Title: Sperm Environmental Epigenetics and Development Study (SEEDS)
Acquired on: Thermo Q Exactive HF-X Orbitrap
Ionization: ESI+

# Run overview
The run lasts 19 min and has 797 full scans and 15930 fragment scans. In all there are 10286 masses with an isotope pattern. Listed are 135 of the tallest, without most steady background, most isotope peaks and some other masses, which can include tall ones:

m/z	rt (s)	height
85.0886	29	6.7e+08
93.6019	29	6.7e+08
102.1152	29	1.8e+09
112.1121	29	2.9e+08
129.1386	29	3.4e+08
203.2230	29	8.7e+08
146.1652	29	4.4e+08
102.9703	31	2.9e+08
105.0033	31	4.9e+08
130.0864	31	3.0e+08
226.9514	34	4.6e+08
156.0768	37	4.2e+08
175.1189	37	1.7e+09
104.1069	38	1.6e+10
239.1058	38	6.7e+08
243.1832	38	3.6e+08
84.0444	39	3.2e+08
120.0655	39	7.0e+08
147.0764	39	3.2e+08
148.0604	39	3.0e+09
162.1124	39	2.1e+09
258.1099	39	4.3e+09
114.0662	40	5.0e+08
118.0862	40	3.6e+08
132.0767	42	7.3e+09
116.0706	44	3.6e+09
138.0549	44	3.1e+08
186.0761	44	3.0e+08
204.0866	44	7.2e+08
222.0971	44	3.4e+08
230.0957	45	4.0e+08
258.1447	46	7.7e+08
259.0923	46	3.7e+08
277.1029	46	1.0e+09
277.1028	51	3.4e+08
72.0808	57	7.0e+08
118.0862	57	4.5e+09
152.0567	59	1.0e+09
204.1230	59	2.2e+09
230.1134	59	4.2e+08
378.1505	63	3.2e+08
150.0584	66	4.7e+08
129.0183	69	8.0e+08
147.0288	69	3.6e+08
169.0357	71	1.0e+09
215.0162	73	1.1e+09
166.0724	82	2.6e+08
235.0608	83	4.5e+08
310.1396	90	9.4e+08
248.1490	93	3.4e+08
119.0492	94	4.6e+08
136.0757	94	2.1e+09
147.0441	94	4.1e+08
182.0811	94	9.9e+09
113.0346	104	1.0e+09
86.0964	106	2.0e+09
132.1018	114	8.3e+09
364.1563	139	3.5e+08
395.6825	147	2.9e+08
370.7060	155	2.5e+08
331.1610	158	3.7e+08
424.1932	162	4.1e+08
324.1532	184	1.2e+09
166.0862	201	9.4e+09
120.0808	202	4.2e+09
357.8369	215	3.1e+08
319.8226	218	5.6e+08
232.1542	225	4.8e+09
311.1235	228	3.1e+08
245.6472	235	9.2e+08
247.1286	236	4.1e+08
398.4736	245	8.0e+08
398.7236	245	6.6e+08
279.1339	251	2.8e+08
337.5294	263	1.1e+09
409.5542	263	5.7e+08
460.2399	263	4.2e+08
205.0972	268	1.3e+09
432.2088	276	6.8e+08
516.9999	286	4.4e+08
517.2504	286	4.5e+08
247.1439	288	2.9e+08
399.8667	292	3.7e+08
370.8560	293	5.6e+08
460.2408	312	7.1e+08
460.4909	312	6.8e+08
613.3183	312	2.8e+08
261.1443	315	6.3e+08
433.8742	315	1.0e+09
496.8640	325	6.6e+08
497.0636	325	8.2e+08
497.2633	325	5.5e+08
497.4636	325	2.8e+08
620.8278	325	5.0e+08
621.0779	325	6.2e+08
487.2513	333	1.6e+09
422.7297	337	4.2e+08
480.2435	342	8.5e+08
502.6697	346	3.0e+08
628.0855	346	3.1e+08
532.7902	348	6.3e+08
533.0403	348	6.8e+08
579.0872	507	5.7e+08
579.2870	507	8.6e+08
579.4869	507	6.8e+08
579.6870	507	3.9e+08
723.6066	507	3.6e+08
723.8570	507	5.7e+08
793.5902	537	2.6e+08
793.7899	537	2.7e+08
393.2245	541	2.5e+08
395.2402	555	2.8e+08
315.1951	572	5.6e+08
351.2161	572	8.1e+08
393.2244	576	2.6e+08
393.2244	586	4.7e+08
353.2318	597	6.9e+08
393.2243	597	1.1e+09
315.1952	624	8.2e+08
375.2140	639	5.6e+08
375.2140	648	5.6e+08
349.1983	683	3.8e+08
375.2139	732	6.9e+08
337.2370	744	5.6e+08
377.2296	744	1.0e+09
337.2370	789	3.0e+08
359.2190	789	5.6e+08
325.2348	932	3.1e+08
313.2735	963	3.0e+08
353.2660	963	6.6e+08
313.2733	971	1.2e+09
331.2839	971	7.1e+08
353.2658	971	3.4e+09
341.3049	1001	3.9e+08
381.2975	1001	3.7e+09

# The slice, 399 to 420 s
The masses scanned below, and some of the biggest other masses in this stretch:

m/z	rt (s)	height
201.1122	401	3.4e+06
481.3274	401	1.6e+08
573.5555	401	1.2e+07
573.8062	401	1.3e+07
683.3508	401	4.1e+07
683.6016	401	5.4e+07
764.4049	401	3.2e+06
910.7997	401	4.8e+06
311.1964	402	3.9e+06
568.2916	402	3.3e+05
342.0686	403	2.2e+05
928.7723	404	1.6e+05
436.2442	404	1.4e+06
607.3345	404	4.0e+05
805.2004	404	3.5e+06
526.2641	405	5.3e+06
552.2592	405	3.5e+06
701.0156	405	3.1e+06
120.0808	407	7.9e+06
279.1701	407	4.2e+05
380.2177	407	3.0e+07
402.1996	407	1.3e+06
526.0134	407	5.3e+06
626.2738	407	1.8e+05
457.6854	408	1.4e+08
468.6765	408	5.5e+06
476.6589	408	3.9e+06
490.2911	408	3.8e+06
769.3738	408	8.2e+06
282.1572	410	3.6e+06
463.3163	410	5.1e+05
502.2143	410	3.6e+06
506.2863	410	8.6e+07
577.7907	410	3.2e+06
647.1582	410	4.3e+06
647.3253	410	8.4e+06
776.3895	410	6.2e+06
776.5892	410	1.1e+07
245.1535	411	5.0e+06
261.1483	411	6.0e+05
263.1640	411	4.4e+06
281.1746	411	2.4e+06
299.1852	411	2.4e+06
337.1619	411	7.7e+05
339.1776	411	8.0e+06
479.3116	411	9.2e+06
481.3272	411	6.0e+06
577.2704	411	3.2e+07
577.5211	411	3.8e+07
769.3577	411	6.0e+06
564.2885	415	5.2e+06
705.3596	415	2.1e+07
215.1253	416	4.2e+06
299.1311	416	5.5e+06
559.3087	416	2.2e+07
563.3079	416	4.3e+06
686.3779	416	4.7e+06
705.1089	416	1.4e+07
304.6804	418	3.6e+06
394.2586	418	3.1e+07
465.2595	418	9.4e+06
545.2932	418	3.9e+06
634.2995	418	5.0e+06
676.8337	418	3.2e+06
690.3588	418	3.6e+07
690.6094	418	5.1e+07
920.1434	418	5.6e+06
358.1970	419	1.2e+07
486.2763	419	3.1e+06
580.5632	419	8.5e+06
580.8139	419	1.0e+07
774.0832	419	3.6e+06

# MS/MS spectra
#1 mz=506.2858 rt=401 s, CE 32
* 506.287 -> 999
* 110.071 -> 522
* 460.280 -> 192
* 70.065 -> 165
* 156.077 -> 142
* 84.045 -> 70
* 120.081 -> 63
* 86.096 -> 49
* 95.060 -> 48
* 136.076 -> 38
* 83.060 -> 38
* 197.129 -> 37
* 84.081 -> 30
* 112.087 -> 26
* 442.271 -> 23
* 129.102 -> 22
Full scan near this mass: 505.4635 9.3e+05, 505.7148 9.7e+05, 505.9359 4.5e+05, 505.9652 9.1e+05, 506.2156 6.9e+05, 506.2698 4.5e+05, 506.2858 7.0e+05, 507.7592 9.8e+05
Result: Tentative composition C26H40N3O7+. Estimated probability 0.58. The spectrum may be mixed.
Peak assignments:
- m/z 70.065 C4H8N+
- m/z 83.060 C4H7N2+
- m/z 84.045 C4H6NO+
- m/z 84.081 C5H10N+
- m/z 86.096 C5H12N+
- m/z 95.060 C5H7N2+
- m/z 110.071 C5H8N3+
- m/z 112.087 C5H10N3+
- m/z 120.081 C8H10N+
- m/z 129.102 C6H13N2O+
- m/z 136.076 C8H10NO+
- m/z 156.077 C6H10N3O2+
- m/z 197.129 C10H17N2O2+
- m/z 442.271 C25H36N3O4+ (CH2O2 + H2O lost)
- m/z 460.280 C25H38N3O5+ (CH2O2 lost)
- m/z 506.287 precursor

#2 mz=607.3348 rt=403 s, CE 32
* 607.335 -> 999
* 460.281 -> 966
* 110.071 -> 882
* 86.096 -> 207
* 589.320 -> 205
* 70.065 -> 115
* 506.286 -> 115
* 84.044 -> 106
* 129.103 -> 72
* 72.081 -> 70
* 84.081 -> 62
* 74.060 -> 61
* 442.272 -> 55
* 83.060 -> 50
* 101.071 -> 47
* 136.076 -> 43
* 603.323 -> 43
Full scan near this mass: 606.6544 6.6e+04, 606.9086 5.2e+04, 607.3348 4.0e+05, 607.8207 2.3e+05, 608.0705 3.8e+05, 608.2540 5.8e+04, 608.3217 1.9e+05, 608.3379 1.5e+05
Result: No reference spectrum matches. Tentative formulas, best first: C30H47N4O9+ 0.25; C31H43N8O5+ 0.10. Low-mass fragments fit 129.103 C6H13N2O+, 110.071 C5H8N3+, 86.096 C5H12N+, 84.081 C5H10N+, 84.044 C4H6NO+, 83.060 C4H7N2+, 74.060 C3H8NO+, 72.081 C4H10N+, 70.065 C4H8N+. Possible markers: 110.071 (histidine immonium), 86.096 (leucine or isoleucine immonium). The spectrum may be mixed.

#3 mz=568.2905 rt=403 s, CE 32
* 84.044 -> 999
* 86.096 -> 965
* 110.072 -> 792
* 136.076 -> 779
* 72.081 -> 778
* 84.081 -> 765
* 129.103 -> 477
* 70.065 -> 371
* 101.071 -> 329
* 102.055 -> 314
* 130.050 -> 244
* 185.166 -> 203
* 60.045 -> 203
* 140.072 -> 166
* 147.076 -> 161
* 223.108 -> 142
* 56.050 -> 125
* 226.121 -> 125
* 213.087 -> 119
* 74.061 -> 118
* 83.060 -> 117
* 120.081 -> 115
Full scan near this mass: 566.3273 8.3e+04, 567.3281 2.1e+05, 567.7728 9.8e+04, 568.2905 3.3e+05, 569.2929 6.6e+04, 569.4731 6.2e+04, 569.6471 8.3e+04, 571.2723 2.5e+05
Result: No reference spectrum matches. No confident formula. Low-mass fragments fit 147.076 C5H11N2O3+, 136.076 C8H10NO+, 130.050 C5H8NO3+, 129.103 C6H13N2O+, 120.081 C8H10N+, 110.072 C5H8N3+, 102.055 C4H8NO2+, 101.071 C4H9N2O+, 86.096 C5H12N+, 84.081 C5H10N+, 84.044 C4H6NO+, 83.060 C4H7N2+, 74.061 C3H8NO+, 72.081 C4H10N+, 70.065 C4H8N+, 60.045 C2H6NO+, 56.050 C3H6N+. Possible markers: 136.076 (tyrosine immonium), 110.072 (histidine immonium), 86.096 (leucine or isoleucine immonium).

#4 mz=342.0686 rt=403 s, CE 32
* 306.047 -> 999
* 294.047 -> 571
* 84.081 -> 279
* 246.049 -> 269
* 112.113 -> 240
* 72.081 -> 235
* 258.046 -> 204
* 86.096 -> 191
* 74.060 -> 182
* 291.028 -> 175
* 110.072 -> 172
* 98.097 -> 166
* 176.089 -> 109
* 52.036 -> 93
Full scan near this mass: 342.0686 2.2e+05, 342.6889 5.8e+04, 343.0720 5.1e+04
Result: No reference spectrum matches. Tentative formulas, best first: C11H12N5O8+ 0.32. Neutral losses: 2 H2O to 306.047. Low-mass fragments fit 110.072 C5H8N3+, 86.096 C5H12N+, 84.081 C5H10N+, 74.060 C3H8NO+, 72.081 C4H10N+. Possible markers: 110.072 (histidine immonium), 86.096 (leucine or isoleucine immonium), 84.081 (lysine or pipecolate immonium).

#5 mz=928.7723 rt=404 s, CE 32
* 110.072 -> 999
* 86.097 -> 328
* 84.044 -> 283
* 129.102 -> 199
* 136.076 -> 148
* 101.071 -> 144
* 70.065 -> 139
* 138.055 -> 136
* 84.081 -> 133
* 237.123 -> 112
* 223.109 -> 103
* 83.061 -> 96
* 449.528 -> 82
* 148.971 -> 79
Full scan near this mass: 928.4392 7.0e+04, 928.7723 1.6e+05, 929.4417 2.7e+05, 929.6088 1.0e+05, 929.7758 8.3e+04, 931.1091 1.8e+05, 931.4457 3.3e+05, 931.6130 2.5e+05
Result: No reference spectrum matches. No confident formula. Low-mass fragments fit 138.055 C7H8NO2+, 136.076 C8H10NO+, 129.102 C6H13N2O+, 110.072 C5H8N3+, 101.071 C4H9N2O+, 86.097 C5H12N+, 84.081 C5H10N+, 84.044 C4H6NO+, 70.065 C4H8N+. Possible markers: 110.072 (histidine immonium), 86.097 (leucine or isoleucine immonium), 84.044 (glutamate or glutamine fragment). The spectrum may be mixed.

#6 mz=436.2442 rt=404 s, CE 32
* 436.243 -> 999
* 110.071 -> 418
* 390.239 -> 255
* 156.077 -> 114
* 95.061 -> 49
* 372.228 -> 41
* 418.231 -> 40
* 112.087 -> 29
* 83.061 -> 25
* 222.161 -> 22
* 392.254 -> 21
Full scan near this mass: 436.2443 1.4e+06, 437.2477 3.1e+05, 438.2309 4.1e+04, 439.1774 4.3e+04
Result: C22H34N3O6+; most likely C22H33N3O6 as [M+H]+. No structure assigned. Estimated probability 0.86. Likely class: Carboxylic acids and derivatives.
Peak assignments:
- m/z 83.061 C4H7N2+
- m/z 95.061 C5H7N2+
- m/z 110.071 C5H8N3+
- m/z 112.087 C5H10N3+
- m/z 156.077 C6H10N3O2+
- m/z 222.161 C12H20N3O+
- m/z 372.228 C21H30N3O3+ (CH2O2 + H2O lost)
- m/z 390.239 C21H32N3O4+ (CH2O2 lost)
- m/z 392.254 C21H34N3O4+ (CO2 lost)
- m/z 436.243 precursor

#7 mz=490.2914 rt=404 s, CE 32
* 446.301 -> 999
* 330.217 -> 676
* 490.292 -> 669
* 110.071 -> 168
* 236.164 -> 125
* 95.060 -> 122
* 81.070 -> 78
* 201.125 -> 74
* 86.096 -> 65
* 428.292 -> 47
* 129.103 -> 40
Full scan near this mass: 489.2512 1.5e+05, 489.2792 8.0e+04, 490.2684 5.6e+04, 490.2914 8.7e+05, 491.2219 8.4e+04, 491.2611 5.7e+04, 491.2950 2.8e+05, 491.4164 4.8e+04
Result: Ion formula C26H40N3O6+; adduct and structure open. May be an in-source fragment. Estimated probability 0.95.
Peak assignments:
- m/z 81.070 C6H9+
- m/z 86.096 C5H12N+
- m/z 95.060 C5H7N2+
- m/z 110.071 C5H8N3+
- m/z 129.103 C6H13N2O+
- m/z 236.164 C14H22NO2+
- m/z 330.217 C19H28N3O2+
- m/z 428.292 C25H38N3O3+ (CH2O3 lost)
- m/z 446.301 C25H40N3O4+ (CO2 lost)
- m/z 490.292 precursor

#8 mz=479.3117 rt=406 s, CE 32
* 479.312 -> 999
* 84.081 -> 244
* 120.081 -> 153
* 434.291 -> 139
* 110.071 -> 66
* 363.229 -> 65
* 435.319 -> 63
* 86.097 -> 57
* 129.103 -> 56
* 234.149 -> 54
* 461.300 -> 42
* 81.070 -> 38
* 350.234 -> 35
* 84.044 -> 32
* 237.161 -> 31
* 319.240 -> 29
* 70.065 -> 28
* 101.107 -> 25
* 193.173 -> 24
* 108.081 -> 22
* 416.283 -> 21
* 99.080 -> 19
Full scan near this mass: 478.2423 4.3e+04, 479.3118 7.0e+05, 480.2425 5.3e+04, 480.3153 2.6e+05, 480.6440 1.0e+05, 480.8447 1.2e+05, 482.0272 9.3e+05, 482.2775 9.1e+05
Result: Ion formula C26H43N2O6+; adduct and structure open. This scan alone may not settle the call. Estimated probability 0.95.
Peak assignments:
- m/z 70.065 C4H8N+
- m/z 81.070 C6H9+
- m/z 84.044 C4H6NO+
- m/z 84.081 C5H10N+
- m/z 86.097 C5H12N+
- m/z 99.080 C6H11O+
- m/z 101.107 C5H13N2+
- m/z 108.081 C7H10N+
- m/z 120.081 C8H10N+
- m/z 129.103 C6H13N2O+
- m/z 234.149 C14H20NO2+
- m/z 237.161 C13H21N2O2+
- m/z 350.234 C20H32NO4+
- m/z 363.229 C20H31N2O4+
- m/z 434.291 C25H40NO5+ (CH3NO lost)
- m/z 461.300 C26H41N2O5+ (H2O lost)
- m/z 479.312 precursor

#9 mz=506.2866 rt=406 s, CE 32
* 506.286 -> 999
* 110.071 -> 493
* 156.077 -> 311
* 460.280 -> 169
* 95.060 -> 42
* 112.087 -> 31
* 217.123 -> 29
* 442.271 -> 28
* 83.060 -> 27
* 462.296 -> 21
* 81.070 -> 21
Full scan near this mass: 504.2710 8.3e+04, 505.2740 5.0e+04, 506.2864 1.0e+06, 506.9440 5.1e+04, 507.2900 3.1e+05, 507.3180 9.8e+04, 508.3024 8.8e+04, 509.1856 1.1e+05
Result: C26H40N3O7+; most likely C26H39N3O7 as [M+H]+. No structure assigned. Estimated probability 0.86.
Peak assignments:
- m/z 81.070 C6H9+
- m/z 83.060 C4H7N2+
- m/z 95.060 C5H7N2+
- m/z 110.071 C5H8N3+
- m/z 112.087 C5H10N3+
- m/z 156.077 C6H10N3O2+
- m/z 217.123 C14H17O2+
- m/z 442.271 C25H36N3O4+ (CH2O2 + H2O lost)
- m/z 460.280 C25H38N3O5+ (CH2O2 lost)
- m/z 462.296 C25H40N3O5+ (CO2 lost)
- m/z 506.286 precursor

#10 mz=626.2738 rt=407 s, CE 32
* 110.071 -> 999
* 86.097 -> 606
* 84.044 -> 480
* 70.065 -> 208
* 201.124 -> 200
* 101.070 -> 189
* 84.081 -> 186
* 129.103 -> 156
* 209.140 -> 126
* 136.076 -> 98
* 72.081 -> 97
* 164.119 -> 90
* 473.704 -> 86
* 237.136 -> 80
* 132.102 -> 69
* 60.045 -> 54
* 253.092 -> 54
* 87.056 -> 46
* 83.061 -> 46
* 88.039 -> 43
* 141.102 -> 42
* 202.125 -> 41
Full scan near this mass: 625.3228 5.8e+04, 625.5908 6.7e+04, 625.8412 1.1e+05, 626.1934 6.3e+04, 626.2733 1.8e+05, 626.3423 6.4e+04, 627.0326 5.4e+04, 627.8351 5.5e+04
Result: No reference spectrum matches. No confident formula. Low-mass fragments fit 136.076 C8H10NO+, 132.102 C6H14NO2+, 110.071 C5H8N3+, 101.070 C4H9N2O+, 86.097 C5H12N+, 84.081 C5H10N+, 84.044 C4H6NO+, 72.081 C4H10N+, 70.065 C4H8N+, 60.045 C2H6NO+. Possible markers: 110.071 (histidine immonium), 86.097 (leucine or isoleucine immonium), 84.081 (lysine or pipecolate immonium). The spectrum may be mixed.

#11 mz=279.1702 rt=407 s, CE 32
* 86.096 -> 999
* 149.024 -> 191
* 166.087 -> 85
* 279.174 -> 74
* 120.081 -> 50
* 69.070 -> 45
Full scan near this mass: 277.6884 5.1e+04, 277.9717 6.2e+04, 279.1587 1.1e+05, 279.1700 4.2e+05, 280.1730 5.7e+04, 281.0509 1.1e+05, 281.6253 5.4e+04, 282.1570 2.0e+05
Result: C15H23N2O3+; most likely C15H22N2O3 as [M+H]+. No structure assigned. Estimated probability 0.99. Likely class: Carboxylic acids and derivatives.
Chance of each structure for C15H22N2O3 [M+H]+:
- H-Ile-Phe, CCC(C)C(N)C(=O)NC(Cc1ccccc1)C(=O)O 0.17
- H-Leu-Phe-OH, CC(C)CC(N)C(=O)NC(Cc1ccccc1)C(=O)O 0.06
- none of these 0.77
Peak assignments:
- m/z 69.070 C5H9+
- m/z 86.096 C5H12N+
- m/z 120.081 C8H10N+
- m/z 149.024 C8H5O3+
- m/z 166.087 C9H12NO2+
- m/z 279.174 precursor

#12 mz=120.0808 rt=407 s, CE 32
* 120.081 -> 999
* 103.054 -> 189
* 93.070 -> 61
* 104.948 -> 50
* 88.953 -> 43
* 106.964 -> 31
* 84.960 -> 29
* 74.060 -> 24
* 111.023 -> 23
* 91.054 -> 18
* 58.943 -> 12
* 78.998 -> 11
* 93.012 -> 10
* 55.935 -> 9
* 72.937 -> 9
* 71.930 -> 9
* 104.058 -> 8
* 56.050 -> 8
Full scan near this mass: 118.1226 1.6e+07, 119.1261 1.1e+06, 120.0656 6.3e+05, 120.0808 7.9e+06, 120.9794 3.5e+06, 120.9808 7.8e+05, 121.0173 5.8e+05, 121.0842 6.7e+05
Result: Ion formula C8H10N+; adduct and structure open. Estimated probability 1.00. Likely class: Organonitrogen compounds. May be an in-source fragment.
Peak assignments:
- m/z 56.050 C3H6N+ (C5H4 lost)
- m/z 91.054 C7H7+ (CH3N lost)
- m/z 93.070 C7H9+ (HCN lost)
- m/z 103.054 C8H7+ (NH3 lost)
- m/z 120.081 precursor

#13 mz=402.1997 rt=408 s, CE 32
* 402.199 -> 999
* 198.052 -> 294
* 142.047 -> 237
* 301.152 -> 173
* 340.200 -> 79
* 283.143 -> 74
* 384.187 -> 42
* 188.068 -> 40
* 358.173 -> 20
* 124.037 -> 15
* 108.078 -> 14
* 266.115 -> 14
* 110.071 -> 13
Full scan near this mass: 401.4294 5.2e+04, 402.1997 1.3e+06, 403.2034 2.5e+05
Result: C19H29N3NaO5+; most likely C19H29N3O5 as [M+Na]+. No structure assigned. Estimated probability 0.99. Likely class: Polypeptides.
Chance of each structure for C19H29N3O5 [M+Na]+:
- Leu-Phe-Thr, CC(C)CC(N)C(=O)NC(Cc1ccccc1)C(=O)NC(C(=O)O)C(C)O 0.07
- Ile-Phe-Thr, CCC(C)C(N)C(=O)NC(Cc1ccccc1)C(=O)NC(C(=O)O)C(C)O 0.04
- none of these 0.89
Peak assignments:
- m/z 108.078 C5H11NNa+
- m/z 110.071 C5H8N3+
- m/z 124.037 C4H7NNaO2+
- m/z 142.047 C4H9NNaO3+
- m/z 188.068 C9H11NNaO2+
- m/z 198.052 C10H9NNaO2+
- m/z 266.115 C15H17NNaO2+
- m/z 283.143 C17H19N2O2+
- m/z 301.152 C15H22N2NaO3+
- m/z 340.200 C18H27N3NaO2+ (CH2O3 lost)
- m/z 358.173 C17H25N3NaO4+ (C2H4O lost)
- m/z 402.199 precursor

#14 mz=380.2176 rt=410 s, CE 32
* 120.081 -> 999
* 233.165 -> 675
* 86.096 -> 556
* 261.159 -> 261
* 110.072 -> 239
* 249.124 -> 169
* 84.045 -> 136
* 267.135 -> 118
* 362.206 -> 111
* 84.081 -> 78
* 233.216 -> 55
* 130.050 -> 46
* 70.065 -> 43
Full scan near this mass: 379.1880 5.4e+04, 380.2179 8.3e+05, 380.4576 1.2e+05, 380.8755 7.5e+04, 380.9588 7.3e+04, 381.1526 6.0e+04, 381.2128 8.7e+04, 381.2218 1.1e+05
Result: Appears at about the same time as scan 13, and the two masses fit one molecule, C19H29N3O5, as [M+Na]+ there and [M+H]+ here. The ion is then C19H30N3O5+.
Chance of each structure for C19H29N3O5 [M+H]+:
- Leu-Phe-Thr, CC(C)CC(N)C(=O)NC(Cc1ccccc1)C(=O)NC(C(=O)O)C(C)O 0.23
- none of these 0.77
Peak assignments:
- m/z 70.065 C4H8N+
- m/z 84.045 C4H6NO+
- m/z 84.081 C5H10N+
- m/z 86.096 C5H12N+
- m/z 110.072 C5H8N3+
- m/z 120.081 C8H10N+
- m/z 130.050 C5H8NO3+
- m/z 233.165 C14H21N2O+
- m/z 249.124 C13H17N2O3+
- m/z 267.135 C13H19N2O4+

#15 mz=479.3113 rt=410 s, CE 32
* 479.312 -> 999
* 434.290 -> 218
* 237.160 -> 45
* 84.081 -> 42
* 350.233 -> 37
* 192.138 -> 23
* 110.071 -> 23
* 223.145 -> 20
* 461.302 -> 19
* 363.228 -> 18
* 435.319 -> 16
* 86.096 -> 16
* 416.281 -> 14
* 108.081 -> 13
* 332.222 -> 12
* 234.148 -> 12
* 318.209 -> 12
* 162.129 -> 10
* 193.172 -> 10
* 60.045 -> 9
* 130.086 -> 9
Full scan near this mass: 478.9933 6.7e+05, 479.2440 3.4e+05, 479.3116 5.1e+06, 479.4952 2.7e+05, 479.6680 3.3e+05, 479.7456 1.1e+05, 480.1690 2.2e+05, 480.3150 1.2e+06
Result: Ion formula C26H43N2O6+; adduct and structure open. Estimated probability 0.97. Likely class: Carboxylic acids and derivatives.
Peak assignments:
- m/z 60.045 C2H6NO+
- m/z 84.081 C5H10N+
- m/z 86.096 C5H12N+
- m/z 108.081 C7H10N+
- m/z 130.086 C6H12NO2+
- m/z 162.129 C11H16N+
- m/z 192.138 C12H18NO+
- m/z 223.145 C12H19N2O2+
- m/z 237.160 C13H21N2O2+
- m/z 332.222 C20H30NO3+
- m/z 350.233 C20H32NO4+
- m/z 363.228 C20H31N2O4+
- m/z 416.281 C25H38NO4+ (CH5NO2 lost)
- m/z 434.290 C25H40NO5+ (CH3NO lost)
- m/z 461.302 C26H41N2O5+ (H2O lost)
- m/z 479.312 precursor

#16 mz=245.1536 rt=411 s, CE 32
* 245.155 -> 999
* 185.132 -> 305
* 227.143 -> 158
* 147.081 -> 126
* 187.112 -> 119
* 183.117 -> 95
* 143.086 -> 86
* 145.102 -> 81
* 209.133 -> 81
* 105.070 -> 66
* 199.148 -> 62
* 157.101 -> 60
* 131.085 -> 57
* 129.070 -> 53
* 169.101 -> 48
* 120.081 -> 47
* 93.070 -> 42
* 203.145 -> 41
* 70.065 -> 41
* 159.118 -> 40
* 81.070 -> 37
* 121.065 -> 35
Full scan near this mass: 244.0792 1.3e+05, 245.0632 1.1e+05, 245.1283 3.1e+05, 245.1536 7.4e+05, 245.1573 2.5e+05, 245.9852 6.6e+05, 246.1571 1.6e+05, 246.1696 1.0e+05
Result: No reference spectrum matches. No confident formula. Neutral losses: H2O to 227.143, C2H4O2 to 185.132. Low-mass fragments fit 169.101 C13H13+, 157.101 C12H13+, 143.086 C11H11+, 131.085 C10H11+, 129.070 C10H9+, 121.065 C8H9O+, 105.070 C8H9+, 93.070 C7H9+, 81.070 C6H9+, 70.065 C4H8N+. The spectrum may be mixed.

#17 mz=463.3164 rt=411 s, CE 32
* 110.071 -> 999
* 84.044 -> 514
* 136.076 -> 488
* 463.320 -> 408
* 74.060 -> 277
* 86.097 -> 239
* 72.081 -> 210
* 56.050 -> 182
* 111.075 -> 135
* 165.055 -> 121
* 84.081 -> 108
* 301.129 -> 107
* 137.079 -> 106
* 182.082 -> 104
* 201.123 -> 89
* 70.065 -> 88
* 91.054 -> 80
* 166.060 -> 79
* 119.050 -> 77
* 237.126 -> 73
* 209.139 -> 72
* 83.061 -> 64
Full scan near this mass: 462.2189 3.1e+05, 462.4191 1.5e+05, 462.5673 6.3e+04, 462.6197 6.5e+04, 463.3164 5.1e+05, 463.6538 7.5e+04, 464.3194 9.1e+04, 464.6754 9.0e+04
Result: Tentative composition C26H43N2O5+. This scan alone may not settle the call. Estimated probability 0.79.
Peak assignments:
- m/z 56.050 C3H6N+
- m/z 70.065 C4H8N+
- m/z 72.081 C4H10N+
- m/z 74.060 C3H8NO+
- m/z 83.061 C4H7N2+
- m/z 84.044 C4H6NO+
- m/z 84.081 C5H10N+
- m/z 86.097 C5H12N+
- m/z 91.054 C7H7+
- m/z 119.050 C8H7O+
- m/z 136.076 C8H10NO+
- m/z 165.055 C9H9O3+
- m/z 182.082 C9H12NO3+
- m/z 201.123 C9H17N2O3+
- m/z 209.139 C9H21O5+
- m/z 463.320 precursor

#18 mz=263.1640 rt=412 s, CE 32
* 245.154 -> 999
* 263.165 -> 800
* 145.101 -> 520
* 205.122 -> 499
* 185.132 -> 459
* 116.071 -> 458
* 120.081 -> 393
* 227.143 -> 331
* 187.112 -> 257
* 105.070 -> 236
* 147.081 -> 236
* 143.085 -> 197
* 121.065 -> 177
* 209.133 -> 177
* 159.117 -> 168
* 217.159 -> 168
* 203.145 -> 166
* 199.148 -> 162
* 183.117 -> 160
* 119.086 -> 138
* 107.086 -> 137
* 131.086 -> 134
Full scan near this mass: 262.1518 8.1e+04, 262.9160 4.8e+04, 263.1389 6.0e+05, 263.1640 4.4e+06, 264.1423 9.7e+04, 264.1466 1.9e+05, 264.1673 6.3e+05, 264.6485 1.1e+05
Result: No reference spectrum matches. No confident formula. Neutral losses: H2O to 245.154, 2 H2O to 227.143, CH2O2 to 217.159, 3 H2O to 209.133. Low-mass fragments fit 159.117 C12H15+, 145.101 C11H13+, 143.085 C11H11+, 131.086 C10H11+, 121.065 C8H9O+, 119.086 C9H11+, 107.086 C8H11+, 105.070 C8H9+.

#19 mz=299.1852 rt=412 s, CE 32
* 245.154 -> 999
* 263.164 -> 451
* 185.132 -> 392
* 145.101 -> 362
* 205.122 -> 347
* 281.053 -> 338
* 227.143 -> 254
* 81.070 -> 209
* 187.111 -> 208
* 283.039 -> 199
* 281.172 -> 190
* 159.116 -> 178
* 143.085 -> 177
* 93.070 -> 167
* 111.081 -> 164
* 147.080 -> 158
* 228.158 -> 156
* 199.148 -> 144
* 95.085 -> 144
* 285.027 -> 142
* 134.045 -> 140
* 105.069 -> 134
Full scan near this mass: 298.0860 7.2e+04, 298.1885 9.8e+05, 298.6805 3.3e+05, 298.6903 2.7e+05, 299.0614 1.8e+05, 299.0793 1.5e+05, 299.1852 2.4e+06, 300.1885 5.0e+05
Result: C16H27O5+; most likely C16H26O5 as [M+H]+. No structure assigned. Estimated probability 0.75.
Peak assignments:
- m/z 81.070 C6H9+
- m/z 93.070 C7H9+
- m/z 95.085 C7H11+
- m/z 105.069 C8H9+
- m/z 111.081 C7H11O+
- m/z 143.085 C11H11+
- m/z 145.101 C11H13+
- m/z 147.080 C10H11O+
- m/z 159.116 C12H15+
- m/z 185.132 C14H17+
- m/z 187.111 C13H15O+
- m/z 199.148 C15H19+
- m/z 205.122 C13H17O2+
- m/z 227.143 C16H19O+
- m/z 245.154 C16H21O2+ (3 H2O lost)
- m/z 263.164 C16H23O3+ (2 H2O lost)

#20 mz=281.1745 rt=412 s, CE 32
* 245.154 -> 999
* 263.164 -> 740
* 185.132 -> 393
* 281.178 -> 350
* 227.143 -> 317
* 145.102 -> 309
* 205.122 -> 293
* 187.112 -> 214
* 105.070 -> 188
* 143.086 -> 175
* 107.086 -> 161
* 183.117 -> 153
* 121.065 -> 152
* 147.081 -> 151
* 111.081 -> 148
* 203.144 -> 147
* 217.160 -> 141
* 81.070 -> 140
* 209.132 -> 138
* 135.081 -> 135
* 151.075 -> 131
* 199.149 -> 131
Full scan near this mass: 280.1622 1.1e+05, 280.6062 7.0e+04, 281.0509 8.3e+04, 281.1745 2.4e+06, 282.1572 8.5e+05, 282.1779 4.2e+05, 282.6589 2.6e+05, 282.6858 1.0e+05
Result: Comes out with scan 19, and together they fit one molecule, C16H26O5, as [M+H]+ there and [M+H-H2O]+ here. So this ion is probably C16H25O4+.
Chance of each structure for C16H24O4 [M+H]+:
- CC1CCCC=CC2CC(O)CC2C(O)C=CC(=O)O1 0.14
- CC(=O)C=CC1CCC(=O)C1CCCCCCC(=O)O 0.05
- none of these 0.81
Peak assignments:
- m/z 81.070 C6H9+
- m/z 105.070 C8H9+
- m/z 107.086 C8H11+
- m/z 111.081 C7H11O+
- m/z 121.065 C8H9O+
- m/z 135.081 C9H11O+
- m/z 143.086 C11H11+
- m/z 145.102 C11H13+
- m/z 147.081 C10H11O+
- m/z 151.075 C9H11O2+
- m/z 183.117 C14H15+
- m/z 185.132 C14H17+
- m/z 187.112 C13H15O+
- m/z 205.122 C13H17O2+ (C3H8O2 lost)
- m/z 209.132 C16H17+
- m/z 217.160 C15H21O+ (CH2O2 + H2O lost)
- m/z 227.143 C16H19O+ (3 H2O lost)
- m/z 245.154 C16H21O2+ (2 H2O lost)
- m/z 263.164 C16H23O3+ (H2O lost)
- m/z 281.178 precursor

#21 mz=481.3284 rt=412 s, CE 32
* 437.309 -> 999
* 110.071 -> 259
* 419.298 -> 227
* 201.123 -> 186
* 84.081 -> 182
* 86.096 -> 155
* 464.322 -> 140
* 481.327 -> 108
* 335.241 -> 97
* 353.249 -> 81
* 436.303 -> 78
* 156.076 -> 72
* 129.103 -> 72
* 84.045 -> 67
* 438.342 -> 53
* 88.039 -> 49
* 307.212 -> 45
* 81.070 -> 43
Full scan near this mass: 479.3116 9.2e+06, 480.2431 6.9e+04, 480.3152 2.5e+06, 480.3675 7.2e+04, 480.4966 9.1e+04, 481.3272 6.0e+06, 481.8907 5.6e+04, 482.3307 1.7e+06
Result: Tentative composition C26H45N2O6+. This scan alone may not settle the call.

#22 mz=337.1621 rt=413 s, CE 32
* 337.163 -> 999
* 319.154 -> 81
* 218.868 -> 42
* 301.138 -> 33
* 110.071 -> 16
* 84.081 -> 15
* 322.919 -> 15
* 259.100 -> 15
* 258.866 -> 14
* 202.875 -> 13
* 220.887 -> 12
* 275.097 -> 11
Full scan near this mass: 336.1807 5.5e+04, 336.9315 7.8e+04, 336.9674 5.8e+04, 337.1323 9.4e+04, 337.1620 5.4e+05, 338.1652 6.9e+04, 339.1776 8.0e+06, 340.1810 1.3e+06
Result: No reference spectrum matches. No confident formula. Low-mass fragments fit 110.071 C5H8N3+, 84.081 C5H10N+. Possible markers: 110.071 (histidine immonium), 84.081 (lysine or pipecolate immonium).

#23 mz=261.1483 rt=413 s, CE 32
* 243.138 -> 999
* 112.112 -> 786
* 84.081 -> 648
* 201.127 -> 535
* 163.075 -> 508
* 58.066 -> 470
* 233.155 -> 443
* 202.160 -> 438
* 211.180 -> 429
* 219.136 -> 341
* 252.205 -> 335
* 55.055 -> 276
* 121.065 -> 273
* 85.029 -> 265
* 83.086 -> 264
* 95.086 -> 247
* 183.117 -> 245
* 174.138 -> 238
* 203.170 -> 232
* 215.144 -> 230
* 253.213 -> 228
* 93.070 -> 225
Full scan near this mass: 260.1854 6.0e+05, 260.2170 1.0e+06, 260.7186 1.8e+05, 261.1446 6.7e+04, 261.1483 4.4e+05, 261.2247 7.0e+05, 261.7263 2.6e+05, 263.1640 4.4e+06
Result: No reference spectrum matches. No confident formula. Neutral losses: H2O to 243.138, C2H4O2 to 201.127. Low-mass fragments fit 121.065 C8H9O+, 112.112 C7H14N+, 95.086 C7H11+, 93.070 C7H9+, 85.029 C4H5O2+, 84.081 C5H10N+, 83.086 C6H11+, 58.066 C3H8N+, 55.055 C4H7+. Possible markers: 84.081 (lysine or pipecolate immonium). The spectrum may be mixed.

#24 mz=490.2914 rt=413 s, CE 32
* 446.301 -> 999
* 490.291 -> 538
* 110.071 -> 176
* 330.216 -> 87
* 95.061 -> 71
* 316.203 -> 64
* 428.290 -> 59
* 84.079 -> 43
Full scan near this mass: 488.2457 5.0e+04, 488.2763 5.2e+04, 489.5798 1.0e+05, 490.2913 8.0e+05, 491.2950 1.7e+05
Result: Ion formula C26H40N3O6+; adduct and structure open. May be an in-source fragment. Estimated probability 0.97.
Peak assignments:
- m/z 95.061 C5H7N2+
- m/z 110.071 C5H8N3+
- m/z 316.203 C18H26N3O2+
- m/z 428.290 C25H38N3O3+ (CH2O3 lost)
- m/z 446.301 C25H40N3O4+ (CO2 lost)
- m/z 490.291 precursor

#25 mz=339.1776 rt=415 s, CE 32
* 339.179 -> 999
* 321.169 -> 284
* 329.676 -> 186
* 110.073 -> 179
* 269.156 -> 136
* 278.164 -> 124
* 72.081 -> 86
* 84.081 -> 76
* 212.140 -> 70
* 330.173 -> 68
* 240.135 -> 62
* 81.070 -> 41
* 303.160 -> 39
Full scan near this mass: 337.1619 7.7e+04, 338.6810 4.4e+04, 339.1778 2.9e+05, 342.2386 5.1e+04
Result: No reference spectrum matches. No confident formula. Low-mass fragments fit 84.081 C5H10N+, 81.070 C6H9+, 72.081 C4H10N+. Possible markers: 84.081 (lysine or pipecolate immonium).

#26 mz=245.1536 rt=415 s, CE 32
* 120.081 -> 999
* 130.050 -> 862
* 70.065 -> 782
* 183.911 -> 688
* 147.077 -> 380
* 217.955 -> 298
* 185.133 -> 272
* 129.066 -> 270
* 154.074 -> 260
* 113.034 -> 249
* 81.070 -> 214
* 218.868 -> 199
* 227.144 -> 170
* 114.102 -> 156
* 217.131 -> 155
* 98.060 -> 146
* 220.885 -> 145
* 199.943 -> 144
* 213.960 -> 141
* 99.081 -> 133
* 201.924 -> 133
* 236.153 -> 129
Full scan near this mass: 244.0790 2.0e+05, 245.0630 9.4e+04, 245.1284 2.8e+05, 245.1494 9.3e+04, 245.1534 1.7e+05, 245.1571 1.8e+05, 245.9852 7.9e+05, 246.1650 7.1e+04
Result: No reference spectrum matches. No confident formula. Low-mass fragments fit 114.102 C5H12N3+, 99.081 C6H11O+, 81.070 C6H9+, 70.065 C4H8N+. Possible markers: 70.065 (proline immonium). The spectrum may be mixed.

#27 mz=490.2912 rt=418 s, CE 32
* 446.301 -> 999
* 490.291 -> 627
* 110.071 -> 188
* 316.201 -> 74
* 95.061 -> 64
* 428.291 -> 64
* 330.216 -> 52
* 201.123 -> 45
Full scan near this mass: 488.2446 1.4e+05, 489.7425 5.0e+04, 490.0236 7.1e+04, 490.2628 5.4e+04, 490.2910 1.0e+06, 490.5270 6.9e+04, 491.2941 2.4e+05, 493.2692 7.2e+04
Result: Tentative composition C26H40N3O6+. Estimated probability 0.85.
Peak assignments:
- m/z 95.061 C5H7N2+
- m/z 110.071 C5H8N3+
- m/z 201.123 C9H17N2O3+
- m/z 316.201 C18H26N3O2+
- m/z 428.291 C25H38N3O3+ (CH2O3 lost)
- m/z 446.301 C25H40N3O4+ (CO2 lost)
- m/z 490.291 precursor

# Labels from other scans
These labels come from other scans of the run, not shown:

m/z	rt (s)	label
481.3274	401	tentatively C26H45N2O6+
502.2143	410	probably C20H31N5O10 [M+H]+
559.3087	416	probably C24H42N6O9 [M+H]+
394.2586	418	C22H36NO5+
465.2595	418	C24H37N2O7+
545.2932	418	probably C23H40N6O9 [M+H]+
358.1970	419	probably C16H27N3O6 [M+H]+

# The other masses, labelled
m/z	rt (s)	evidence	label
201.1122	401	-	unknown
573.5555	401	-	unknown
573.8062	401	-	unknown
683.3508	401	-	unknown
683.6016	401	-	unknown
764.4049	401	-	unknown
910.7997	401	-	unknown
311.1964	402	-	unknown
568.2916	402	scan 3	unknown
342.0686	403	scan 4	unknown
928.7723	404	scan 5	unknown
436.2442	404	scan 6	probably C22H33N3O6 [M+H]+
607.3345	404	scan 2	unknown
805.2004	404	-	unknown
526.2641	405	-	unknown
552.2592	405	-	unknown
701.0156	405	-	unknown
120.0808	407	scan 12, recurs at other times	C8H10N+ (perhaps background, or a peak's tail)
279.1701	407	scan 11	probably C15H22N2O3 [M+H]+
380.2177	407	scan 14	probably C19H29N3O5 [M+H]+
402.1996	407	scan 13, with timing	probably [M+Na]+ of the molecule that gives 380.2177 (C19H29N3O5)
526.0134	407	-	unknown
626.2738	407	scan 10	unknown
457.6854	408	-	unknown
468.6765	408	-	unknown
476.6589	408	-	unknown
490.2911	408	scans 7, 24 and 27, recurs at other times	probably C26H40N3O6+ (perhaps background, or a peak's tail)
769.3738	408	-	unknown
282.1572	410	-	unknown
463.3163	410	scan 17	tentatively C26H43N2O5+
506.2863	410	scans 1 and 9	probably C26H39N3O7 [M+H]+
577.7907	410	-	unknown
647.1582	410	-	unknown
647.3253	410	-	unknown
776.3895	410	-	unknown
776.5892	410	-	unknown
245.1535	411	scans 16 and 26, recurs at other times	unknown (perhaps background, or a peak's tail)
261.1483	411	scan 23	unknown
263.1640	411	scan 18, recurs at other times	unknown (perhaps background, or a peak's tail)
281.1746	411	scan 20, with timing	probably [M+H-H2O]+ of the molecule that gives 299.1852 (C16H26O5)
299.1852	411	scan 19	probably C16H26O5 [M+H]+
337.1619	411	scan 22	unknown
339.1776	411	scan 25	unknown
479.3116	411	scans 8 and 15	probably C26H43N2O6+
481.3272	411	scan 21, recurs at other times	tentatively C26H45N2O6+ (perhaps background, or a peak's tail)
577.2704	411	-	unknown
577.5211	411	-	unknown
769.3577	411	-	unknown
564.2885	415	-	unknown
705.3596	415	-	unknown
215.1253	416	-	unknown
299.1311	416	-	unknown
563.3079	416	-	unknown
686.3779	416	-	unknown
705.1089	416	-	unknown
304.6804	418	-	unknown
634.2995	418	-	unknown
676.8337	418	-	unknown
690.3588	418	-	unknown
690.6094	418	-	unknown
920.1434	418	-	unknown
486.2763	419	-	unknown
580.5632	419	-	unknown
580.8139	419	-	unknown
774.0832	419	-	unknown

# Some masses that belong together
- At 407 s, 2 masses probably come from one molecule, C19H29N3O5: 380.2177 [M+H]+ and 402.1996 [M+Na]+.
- At 411 s, 2 masses probably come from one molecule, C16H26O5: 299.1852 [M+H]+ and 281.1746 [M+H-H2O]+.